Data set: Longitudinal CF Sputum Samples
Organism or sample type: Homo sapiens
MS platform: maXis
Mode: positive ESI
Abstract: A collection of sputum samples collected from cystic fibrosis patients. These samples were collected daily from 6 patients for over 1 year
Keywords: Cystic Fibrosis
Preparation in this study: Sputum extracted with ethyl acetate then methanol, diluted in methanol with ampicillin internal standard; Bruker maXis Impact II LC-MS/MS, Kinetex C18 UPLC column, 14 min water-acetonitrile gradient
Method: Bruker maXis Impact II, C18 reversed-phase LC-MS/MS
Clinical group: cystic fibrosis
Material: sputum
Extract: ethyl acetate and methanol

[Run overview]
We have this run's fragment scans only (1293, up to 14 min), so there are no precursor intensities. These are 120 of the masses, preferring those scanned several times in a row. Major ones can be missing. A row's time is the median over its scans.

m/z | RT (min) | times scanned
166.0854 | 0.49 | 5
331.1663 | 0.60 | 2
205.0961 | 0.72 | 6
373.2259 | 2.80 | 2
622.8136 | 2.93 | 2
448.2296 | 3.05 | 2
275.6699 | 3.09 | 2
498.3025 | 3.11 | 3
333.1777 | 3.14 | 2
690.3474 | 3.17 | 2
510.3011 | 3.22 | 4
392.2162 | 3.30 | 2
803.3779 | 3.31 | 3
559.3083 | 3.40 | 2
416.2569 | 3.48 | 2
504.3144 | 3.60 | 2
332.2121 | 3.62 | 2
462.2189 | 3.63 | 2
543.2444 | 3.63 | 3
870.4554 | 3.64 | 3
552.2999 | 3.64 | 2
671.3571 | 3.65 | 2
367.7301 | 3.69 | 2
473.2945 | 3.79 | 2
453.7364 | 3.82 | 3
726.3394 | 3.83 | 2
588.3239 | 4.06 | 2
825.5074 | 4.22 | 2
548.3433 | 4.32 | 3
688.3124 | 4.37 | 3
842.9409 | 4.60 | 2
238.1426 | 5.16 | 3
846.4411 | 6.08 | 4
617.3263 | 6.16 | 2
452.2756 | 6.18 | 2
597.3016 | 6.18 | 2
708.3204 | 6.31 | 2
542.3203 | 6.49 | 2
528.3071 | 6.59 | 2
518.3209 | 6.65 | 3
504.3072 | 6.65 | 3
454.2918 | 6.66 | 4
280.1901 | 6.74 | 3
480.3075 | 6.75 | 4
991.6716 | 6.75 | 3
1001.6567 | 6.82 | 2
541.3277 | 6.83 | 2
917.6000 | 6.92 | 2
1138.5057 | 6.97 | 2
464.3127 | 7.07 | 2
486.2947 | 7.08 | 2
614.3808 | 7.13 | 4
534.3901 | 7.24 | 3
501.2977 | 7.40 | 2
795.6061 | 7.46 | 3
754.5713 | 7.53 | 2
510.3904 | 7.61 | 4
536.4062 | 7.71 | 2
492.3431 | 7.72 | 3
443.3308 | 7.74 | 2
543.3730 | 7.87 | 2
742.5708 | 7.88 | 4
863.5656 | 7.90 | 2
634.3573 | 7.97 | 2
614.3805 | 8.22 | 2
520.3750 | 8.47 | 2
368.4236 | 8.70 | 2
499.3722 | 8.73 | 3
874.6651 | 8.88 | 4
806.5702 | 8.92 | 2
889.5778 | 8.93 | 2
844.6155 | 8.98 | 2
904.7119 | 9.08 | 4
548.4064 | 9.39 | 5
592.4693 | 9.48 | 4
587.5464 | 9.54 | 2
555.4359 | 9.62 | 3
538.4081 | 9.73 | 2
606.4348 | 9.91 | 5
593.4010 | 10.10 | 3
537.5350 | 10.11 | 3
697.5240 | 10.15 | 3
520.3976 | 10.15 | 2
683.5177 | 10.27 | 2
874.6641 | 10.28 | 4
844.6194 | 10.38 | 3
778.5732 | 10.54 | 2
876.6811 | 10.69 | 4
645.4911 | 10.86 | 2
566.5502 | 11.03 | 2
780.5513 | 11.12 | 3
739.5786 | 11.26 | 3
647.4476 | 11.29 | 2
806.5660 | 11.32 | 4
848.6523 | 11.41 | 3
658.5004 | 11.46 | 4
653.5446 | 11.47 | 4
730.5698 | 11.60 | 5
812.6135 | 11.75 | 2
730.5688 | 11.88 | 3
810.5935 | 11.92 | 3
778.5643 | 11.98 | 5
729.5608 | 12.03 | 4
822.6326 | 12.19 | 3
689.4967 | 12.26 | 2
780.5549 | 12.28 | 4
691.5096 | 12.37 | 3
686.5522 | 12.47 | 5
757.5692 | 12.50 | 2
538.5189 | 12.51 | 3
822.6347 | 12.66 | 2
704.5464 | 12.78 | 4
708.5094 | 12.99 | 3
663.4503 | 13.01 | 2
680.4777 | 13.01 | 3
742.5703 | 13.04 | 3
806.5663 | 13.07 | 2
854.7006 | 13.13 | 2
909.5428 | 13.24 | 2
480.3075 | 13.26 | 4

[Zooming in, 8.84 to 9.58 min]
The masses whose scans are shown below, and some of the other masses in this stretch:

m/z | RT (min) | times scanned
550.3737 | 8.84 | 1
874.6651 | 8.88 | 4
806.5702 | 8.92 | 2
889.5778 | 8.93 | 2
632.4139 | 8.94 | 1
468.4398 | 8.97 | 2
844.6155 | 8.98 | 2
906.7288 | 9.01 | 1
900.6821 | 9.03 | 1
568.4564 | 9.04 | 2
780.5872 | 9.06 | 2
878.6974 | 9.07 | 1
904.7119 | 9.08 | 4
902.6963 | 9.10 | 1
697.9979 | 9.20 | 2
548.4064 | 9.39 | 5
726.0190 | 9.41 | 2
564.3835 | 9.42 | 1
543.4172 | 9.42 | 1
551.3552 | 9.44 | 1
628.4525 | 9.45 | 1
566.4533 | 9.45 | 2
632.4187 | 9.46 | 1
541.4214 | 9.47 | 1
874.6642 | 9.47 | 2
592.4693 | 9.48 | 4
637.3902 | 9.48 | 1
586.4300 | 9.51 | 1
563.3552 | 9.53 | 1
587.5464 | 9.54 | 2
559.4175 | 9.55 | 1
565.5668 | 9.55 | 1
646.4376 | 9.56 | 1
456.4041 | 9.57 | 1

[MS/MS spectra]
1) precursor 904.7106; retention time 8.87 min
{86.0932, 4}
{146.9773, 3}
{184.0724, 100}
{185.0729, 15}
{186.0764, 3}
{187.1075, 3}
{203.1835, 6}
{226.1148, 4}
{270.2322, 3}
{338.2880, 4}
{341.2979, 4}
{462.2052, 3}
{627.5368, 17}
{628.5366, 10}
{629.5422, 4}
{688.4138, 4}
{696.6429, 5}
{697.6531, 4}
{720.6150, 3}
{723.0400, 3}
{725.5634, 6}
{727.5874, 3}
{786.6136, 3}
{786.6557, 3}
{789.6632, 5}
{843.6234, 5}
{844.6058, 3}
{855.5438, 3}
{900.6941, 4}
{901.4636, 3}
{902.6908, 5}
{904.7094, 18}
A weak lead: PC O-46:6, C54H98NO7P, [M+H]+. A better scan would help confirm this.
Assigned peaks:
904.7094 = precursor
628.5366 = C37H75NO4P+

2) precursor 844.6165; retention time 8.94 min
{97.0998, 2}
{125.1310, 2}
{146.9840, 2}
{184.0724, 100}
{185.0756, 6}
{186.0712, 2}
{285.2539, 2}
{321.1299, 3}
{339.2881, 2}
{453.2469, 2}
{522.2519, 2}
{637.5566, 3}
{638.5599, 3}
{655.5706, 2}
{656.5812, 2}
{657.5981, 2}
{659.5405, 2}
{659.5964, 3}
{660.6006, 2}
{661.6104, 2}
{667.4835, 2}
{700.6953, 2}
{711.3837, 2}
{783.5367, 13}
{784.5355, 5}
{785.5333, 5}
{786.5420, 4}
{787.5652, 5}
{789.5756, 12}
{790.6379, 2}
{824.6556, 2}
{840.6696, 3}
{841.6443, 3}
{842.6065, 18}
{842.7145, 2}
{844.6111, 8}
Ion formula probably C48H88NNaO7P+.

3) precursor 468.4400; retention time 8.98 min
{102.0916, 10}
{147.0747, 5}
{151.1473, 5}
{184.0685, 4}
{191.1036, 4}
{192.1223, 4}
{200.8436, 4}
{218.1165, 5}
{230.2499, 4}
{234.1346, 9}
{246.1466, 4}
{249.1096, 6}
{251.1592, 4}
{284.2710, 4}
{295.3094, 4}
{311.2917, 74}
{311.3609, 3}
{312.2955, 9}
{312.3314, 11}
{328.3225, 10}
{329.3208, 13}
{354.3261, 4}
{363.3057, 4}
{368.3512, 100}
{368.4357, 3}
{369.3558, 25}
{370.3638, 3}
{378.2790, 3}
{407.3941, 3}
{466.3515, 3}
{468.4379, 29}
[M+H]+ of C29H57NO3; probably CCCCCCCCCCCCCCCCCC(=O)OCCN1C(C)(C)CC(O)CC1(C)C or a near isomer. Class: Fatty Acyls.
Assigned peaks:
468.4379 = precursor
368.3512 = C23H46NO2+
311.2917 = C20H39O2+
151.1473 = C11H19+
102.0916 = C5H12NO+

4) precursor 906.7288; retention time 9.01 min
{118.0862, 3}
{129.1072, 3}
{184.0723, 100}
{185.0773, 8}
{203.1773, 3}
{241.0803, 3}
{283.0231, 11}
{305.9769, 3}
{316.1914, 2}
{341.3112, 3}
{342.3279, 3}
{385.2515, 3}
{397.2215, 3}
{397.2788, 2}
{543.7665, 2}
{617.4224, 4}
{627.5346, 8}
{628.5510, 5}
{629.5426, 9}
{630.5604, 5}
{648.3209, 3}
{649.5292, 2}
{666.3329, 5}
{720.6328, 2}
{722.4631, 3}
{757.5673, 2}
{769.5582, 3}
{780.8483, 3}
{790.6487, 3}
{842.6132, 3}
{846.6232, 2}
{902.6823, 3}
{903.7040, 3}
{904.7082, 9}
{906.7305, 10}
Likely formula C54H100NO7P ([M+H]+, ion C54H101NO7P+). Class: Glycerophospholipids.

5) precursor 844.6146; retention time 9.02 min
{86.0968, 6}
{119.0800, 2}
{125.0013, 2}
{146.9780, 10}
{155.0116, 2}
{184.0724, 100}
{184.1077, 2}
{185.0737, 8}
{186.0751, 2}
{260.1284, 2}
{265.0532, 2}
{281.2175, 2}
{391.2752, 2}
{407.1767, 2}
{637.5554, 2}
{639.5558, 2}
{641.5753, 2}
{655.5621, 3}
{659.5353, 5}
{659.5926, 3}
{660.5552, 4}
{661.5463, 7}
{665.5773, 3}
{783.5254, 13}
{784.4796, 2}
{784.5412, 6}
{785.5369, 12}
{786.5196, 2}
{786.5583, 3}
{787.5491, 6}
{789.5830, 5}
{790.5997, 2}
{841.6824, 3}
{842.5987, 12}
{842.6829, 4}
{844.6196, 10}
Ion formula probably C48H88NNaO7P+.
Assigned peaks:
844.6196 = precursor
785.5369 = C45H79NaO7P+ (C3H9N lost)
86.0968 = C5H12N+

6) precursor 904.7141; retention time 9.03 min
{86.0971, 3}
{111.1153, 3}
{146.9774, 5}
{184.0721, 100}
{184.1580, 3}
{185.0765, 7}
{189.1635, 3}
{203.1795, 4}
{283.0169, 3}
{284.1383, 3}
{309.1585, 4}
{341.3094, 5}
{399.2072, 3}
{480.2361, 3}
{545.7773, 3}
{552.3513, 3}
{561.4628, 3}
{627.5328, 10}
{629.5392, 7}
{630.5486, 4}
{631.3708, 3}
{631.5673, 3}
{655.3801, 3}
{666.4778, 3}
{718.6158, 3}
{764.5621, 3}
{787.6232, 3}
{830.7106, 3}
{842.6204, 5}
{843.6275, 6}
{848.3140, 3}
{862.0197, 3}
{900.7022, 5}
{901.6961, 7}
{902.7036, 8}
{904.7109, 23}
Probably PC O-46:6, C54H98NO7P, as [M+H]+.
Assigned peaks:
627.5328 = C41H71O4+

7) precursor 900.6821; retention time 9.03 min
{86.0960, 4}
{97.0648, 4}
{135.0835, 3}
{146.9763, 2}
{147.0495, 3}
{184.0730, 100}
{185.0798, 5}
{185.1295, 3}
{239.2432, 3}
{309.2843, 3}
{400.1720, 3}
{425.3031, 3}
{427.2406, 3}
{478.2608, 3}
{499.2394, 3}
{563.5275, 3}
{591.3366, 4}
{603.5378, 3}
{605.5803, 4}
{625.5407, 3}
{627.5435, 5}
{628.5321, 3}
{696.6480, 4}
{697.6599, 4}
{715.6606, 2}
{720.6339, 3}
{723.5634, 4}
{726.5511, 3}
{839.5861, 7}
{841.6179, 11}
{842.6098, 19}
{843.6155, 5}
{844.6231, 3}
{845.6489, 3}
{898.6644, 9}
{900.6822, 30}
Probably PC O-46:8, C54H94NO7P, as [M+H]+. A better scan would help confirm this.
Assigned peaks:
900.6822 = precursor
842.6098 = C51H87O7P+•
605.5803 = C40H77O3+
185.0798 = C9H13O4+

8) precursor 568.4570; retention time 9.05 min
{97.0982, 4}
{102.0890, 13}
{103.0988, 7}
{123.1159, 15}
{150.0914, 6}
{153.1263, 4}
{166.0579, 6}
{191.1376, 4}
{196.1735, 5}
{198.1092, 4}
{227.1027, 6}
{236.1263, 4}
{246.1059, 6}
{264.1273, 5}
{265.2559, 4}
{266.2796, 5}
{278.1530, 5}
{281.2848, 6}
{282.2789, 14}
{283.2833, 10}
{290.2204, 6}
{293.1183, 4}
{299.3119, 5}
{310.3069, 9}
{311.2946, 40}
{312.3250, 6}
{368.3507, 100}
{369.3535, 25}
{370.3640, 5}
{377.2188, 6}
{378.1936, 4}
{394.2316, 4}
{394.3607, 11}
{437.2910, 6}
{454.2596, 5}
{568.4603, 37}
Ion formula probably C33H62NO6+. A better scan would help confirm this.
Assigned peaks:
568.4603 = precursor
370.3640 = C23H48NO2+
368.3507 = C23H46NO2+
312.3250 = C20H42NO+
310.3069 = C20H40NO+
282.2789 = C18H36NO+
236.1263 = C13H18NO3+
153.1263 = C10H17O+
123.1159 = C9H15+

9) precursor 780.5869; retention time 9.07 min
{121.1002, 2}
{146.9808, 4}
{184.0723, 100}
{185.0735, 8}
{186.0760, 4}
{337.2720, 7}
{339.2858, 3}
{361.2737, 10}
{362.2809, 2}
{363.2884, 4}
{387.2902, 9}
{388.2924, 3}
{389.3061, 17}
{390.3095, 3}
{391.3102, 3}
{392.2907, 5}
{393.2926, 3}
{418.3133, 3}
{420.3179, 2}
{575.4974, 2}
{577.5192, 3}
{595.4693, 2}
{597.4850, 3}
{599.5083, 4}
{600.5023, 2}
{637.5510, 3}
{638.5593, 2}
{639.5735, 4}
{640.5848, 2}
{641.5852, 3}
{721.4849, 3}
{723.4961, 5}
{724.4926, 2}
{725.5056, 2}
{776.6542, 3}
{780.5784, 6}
Ion formula probably C45H83NO7P+.
Assigned peaks:
780.5784 = precursor
389.3061 = C28H39N+•
337.2720 = C21H37O3+

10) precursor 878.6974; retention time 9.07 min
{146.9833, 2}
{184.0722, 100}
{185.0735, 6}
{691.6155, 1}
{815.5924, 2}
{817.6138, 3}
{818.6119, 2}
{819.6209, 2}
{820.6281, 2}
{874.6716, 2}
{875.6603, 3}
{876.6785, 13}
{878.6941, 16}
Likely formula C52H96NO7P ([M+H]+, ion C52H97NO7P+).

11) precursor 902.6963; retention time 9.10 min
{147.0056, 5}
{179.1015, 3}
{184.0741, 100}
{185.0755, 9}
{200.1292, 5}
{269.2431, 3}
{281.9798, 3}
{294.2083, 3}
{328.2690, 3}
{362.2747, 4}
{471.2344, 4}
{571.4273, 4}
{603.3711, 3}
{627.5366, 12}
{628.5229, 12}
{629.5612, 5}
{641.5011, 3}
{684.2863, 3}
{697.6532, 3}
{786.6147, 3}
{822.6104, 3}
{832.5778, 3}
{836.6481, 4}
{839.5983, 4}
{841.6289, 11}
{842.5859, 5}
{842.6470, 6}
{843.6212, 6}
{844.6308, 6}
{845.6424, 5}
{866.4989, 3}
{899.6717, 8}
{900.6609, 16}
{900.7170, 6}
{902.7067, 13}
Ion formula probably C54H97NO7P+.
Assigned peaks:
843.6212 = C51H88O7P+ (C3H9N lost)
841.6289 = C51H88NO6P+•
836.6481 = C49H91NO7P+ (C5H6 lost)

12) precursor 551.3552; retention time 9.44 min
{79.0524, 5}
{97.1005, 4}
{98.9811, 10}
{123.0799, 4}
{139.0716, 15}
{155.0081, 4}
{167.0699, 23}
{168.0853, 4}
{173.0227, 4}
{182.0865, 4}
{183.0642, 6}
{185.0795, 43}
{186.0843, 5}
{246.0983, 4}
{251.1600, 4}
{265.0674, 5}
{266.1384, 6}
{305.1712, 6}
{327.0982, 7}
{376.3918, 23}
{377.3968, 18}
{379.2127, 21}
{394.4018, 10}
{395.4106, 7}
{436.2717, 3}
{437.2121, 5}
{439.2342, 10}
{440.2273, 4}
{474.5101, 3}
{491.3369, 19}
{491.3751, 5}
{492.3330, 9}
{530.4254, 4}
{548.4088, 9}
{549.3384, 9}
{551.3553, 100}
Ion formula probably C29H52NaO8+. A better scan would help confirm this.

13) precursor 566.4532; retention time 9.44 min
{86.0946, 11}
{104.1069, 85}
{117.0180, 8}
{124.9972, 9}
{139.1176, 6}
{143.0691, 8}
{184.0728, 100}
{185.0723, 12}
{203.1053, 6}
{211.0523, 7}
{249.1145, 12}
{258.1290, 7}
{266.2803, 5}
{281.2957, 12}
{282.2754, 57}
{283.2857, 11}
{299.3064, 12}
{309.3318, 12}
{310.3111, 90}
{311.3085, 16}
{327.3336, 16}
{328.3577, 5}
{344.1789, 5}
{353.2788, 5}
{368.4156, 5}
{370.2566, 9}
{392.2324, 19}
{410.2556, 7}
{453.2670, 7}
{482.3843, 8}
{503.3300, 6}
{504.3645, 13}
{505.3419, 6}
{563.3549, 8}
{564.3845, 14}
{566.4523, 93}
Ion formula probably C30H65NO6P+. A better scan would help confirm this.

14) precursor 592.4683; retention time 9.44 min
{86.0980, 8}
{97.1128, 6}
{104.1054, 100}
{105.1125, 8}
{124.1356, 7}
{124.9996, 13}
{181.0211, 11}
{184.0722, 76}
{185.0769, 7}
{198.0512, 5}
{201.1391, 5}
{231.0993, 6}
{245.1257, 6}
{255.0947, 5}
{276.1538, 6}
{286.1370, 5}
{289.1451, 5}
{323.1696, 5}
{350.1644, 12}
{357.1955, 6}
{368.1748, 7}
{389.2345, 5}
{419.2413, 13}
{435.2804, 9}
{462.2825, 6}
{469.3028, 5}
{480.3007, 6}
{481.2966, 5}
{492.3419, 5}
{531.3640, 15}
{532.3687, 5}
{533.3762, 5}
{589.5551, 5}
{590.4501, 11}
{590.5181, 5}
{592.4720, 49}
Probably LPC O-24:1, C32H66NO6P, as [M+H]+.
Assigned peaks:
592.4720 = precursor
492.3419 = C25H51NO6P+
198.0512 = C5H13NO5P+
124.9996 = C2H6O4P+
104.1054 = C5H14NO+

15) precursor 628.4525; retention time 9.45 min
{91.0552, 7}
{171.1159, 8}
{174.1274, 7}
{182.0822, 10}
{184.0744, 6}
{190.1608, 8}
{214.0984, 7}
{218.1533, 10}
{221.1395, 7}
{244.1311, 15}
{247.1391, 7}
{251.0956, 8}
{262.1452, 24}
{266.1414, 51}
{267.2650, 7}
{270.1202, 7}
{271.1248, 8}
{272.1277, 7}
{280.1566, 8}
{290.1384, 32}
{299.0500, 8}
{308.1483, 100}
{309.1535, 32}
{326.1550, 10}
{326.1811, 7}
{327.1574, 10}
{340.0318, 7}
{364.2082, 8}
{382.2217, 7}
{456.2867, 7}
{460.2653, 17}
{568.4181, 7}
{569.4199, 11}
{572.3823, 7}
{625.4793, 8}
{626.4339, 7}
Fragments with one fitting formula: 174.1274 C12H16N+, 171.1159 C13H15+.

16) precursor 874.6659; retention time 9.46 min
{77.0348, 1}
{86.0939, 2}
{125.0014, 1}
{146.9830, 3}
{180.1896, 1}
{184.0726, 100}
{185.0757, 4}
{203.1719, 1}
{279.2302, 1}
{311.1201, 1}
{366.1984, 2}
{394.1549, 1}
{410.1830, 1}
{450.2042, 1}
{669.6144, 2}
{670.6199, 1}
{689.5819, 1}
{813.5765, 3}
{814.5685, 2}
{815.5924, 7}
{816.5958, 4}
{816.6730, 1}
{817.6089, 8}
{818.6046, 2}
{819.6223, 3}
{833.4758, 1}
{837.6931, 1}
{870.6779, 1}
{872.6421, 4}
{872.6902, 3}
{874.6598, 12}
A weak lead: PC O-44:7, C52H92NO7P, [M+H]+. A better scan would help confirm this.
Assigned peaks:
874.6598 = precursor
815.5924 = C49H84O7P+ (C3H9N lost)

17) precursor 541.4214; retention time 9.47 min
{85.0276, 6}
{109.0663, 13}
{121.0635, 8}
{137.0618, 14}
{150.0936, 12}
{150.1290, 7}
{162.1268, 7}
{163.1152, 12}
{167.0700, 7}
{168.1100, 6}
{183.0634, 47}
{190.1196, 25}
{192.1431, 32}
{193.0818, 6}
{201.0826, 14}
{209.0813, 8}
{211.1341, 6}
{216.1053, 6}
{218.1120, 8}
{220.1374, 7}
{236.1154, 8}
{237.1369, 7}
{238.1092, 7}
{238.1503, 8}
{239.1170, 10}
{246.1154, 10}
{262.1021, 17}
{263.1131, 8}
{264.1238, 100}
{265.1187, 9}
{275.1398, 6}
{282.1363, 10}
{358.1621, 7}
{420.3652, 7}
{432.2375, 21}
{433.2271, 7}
Fragments with one fitting formula: 167.0700 C9H11O3+, 162.1268 C11H16N+, 85.0276 C4H5O2+.

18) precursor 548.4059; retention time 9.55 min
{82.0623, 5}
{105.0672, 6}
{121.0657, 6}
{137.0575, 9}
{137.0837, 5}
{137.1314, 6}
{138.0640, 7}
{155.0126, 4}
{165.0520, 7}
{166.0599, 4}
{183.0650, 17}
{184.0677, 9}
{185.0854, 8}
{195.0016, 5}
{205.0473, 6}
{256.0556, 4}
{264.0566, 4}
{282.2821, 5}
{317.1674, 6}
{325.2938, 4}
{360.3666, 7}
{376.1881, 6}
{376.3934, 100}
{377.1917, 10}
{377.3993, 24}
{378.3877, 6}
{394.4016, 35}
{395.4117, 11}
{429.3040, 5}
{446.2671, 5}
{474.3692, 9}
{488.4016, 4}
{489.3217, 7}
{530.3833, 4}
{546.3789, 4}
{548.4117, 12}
Probably LPE O-24:2, C29H58NO6P, as [M+H]+. A better scan would help confirm this.
Assigned peaks:
474.3692 = C26H53NO4P+ (C3H6O2 lost)
394.4016 = C26H52NO+
376.3934 = C26H50N+
137.1314 = C10H17+

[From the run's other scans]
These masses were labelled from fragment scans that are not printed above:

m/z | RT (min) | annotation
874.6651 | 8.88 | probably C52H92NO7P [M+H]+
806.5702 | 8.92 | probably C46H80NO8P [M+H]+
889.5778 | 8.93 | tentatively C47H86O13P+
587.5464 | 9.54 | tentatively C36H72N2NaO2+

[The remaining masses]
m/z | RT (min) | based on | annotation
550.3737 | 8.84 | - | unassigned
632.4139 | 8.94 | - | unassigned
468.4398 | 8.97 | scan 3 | likely CCCCCCCCCCCCCCCCCC(=O)OCCN1C(C)(C)CC(O)CC1(C)C or an isomer, C29H57NO3 [M+H]+, usually a lab contaminant
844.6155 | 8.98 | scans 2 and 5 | tentatively C48H88NNaO7P+
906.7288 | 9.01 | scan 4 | probably C54H100NO7P [M+H]+
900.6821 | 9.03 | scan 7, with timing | likely PC O-46:8, C54H94NO7P [M+H]+, though it may just be [M+Na]+ of the molecule that gives 878.6974 (C52H96NO7P)
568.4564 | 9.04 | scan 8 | tentatively C33H62NO6+
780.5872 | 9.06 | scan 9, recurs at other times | tentatively C45H83NO7P+ (perhaps background, or a peak's tail)
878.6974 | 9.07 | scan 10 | probably C52H96NO7P [M+H]+
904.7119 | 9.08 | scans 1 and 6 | likely PC O-46:6, C54H98NO7P [M+H]+
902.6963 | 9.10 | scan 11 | tentatively C54H97NO7P+
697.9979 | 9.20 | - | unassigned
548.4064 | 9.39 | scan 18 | likely LPE O-24:2, C29H58NO6P [M+H]+
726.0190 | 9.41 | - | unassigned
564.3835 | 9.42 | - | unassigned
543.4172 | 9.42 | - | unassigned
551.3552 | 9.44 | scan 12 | tentatively C29H52NaO8+
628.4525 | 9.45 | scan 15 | unassigned
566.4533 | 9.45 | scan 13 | tentatively C30H65NO6P+
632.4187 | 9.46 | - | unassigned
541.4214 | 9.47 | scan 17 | unassigned
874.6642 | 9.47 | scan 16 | tentatively PC O-44:7, C52H92NO7P [M+H]+
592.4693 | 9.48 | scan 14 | likely LPC O-24:1, C32H66NO6P [M+H]+
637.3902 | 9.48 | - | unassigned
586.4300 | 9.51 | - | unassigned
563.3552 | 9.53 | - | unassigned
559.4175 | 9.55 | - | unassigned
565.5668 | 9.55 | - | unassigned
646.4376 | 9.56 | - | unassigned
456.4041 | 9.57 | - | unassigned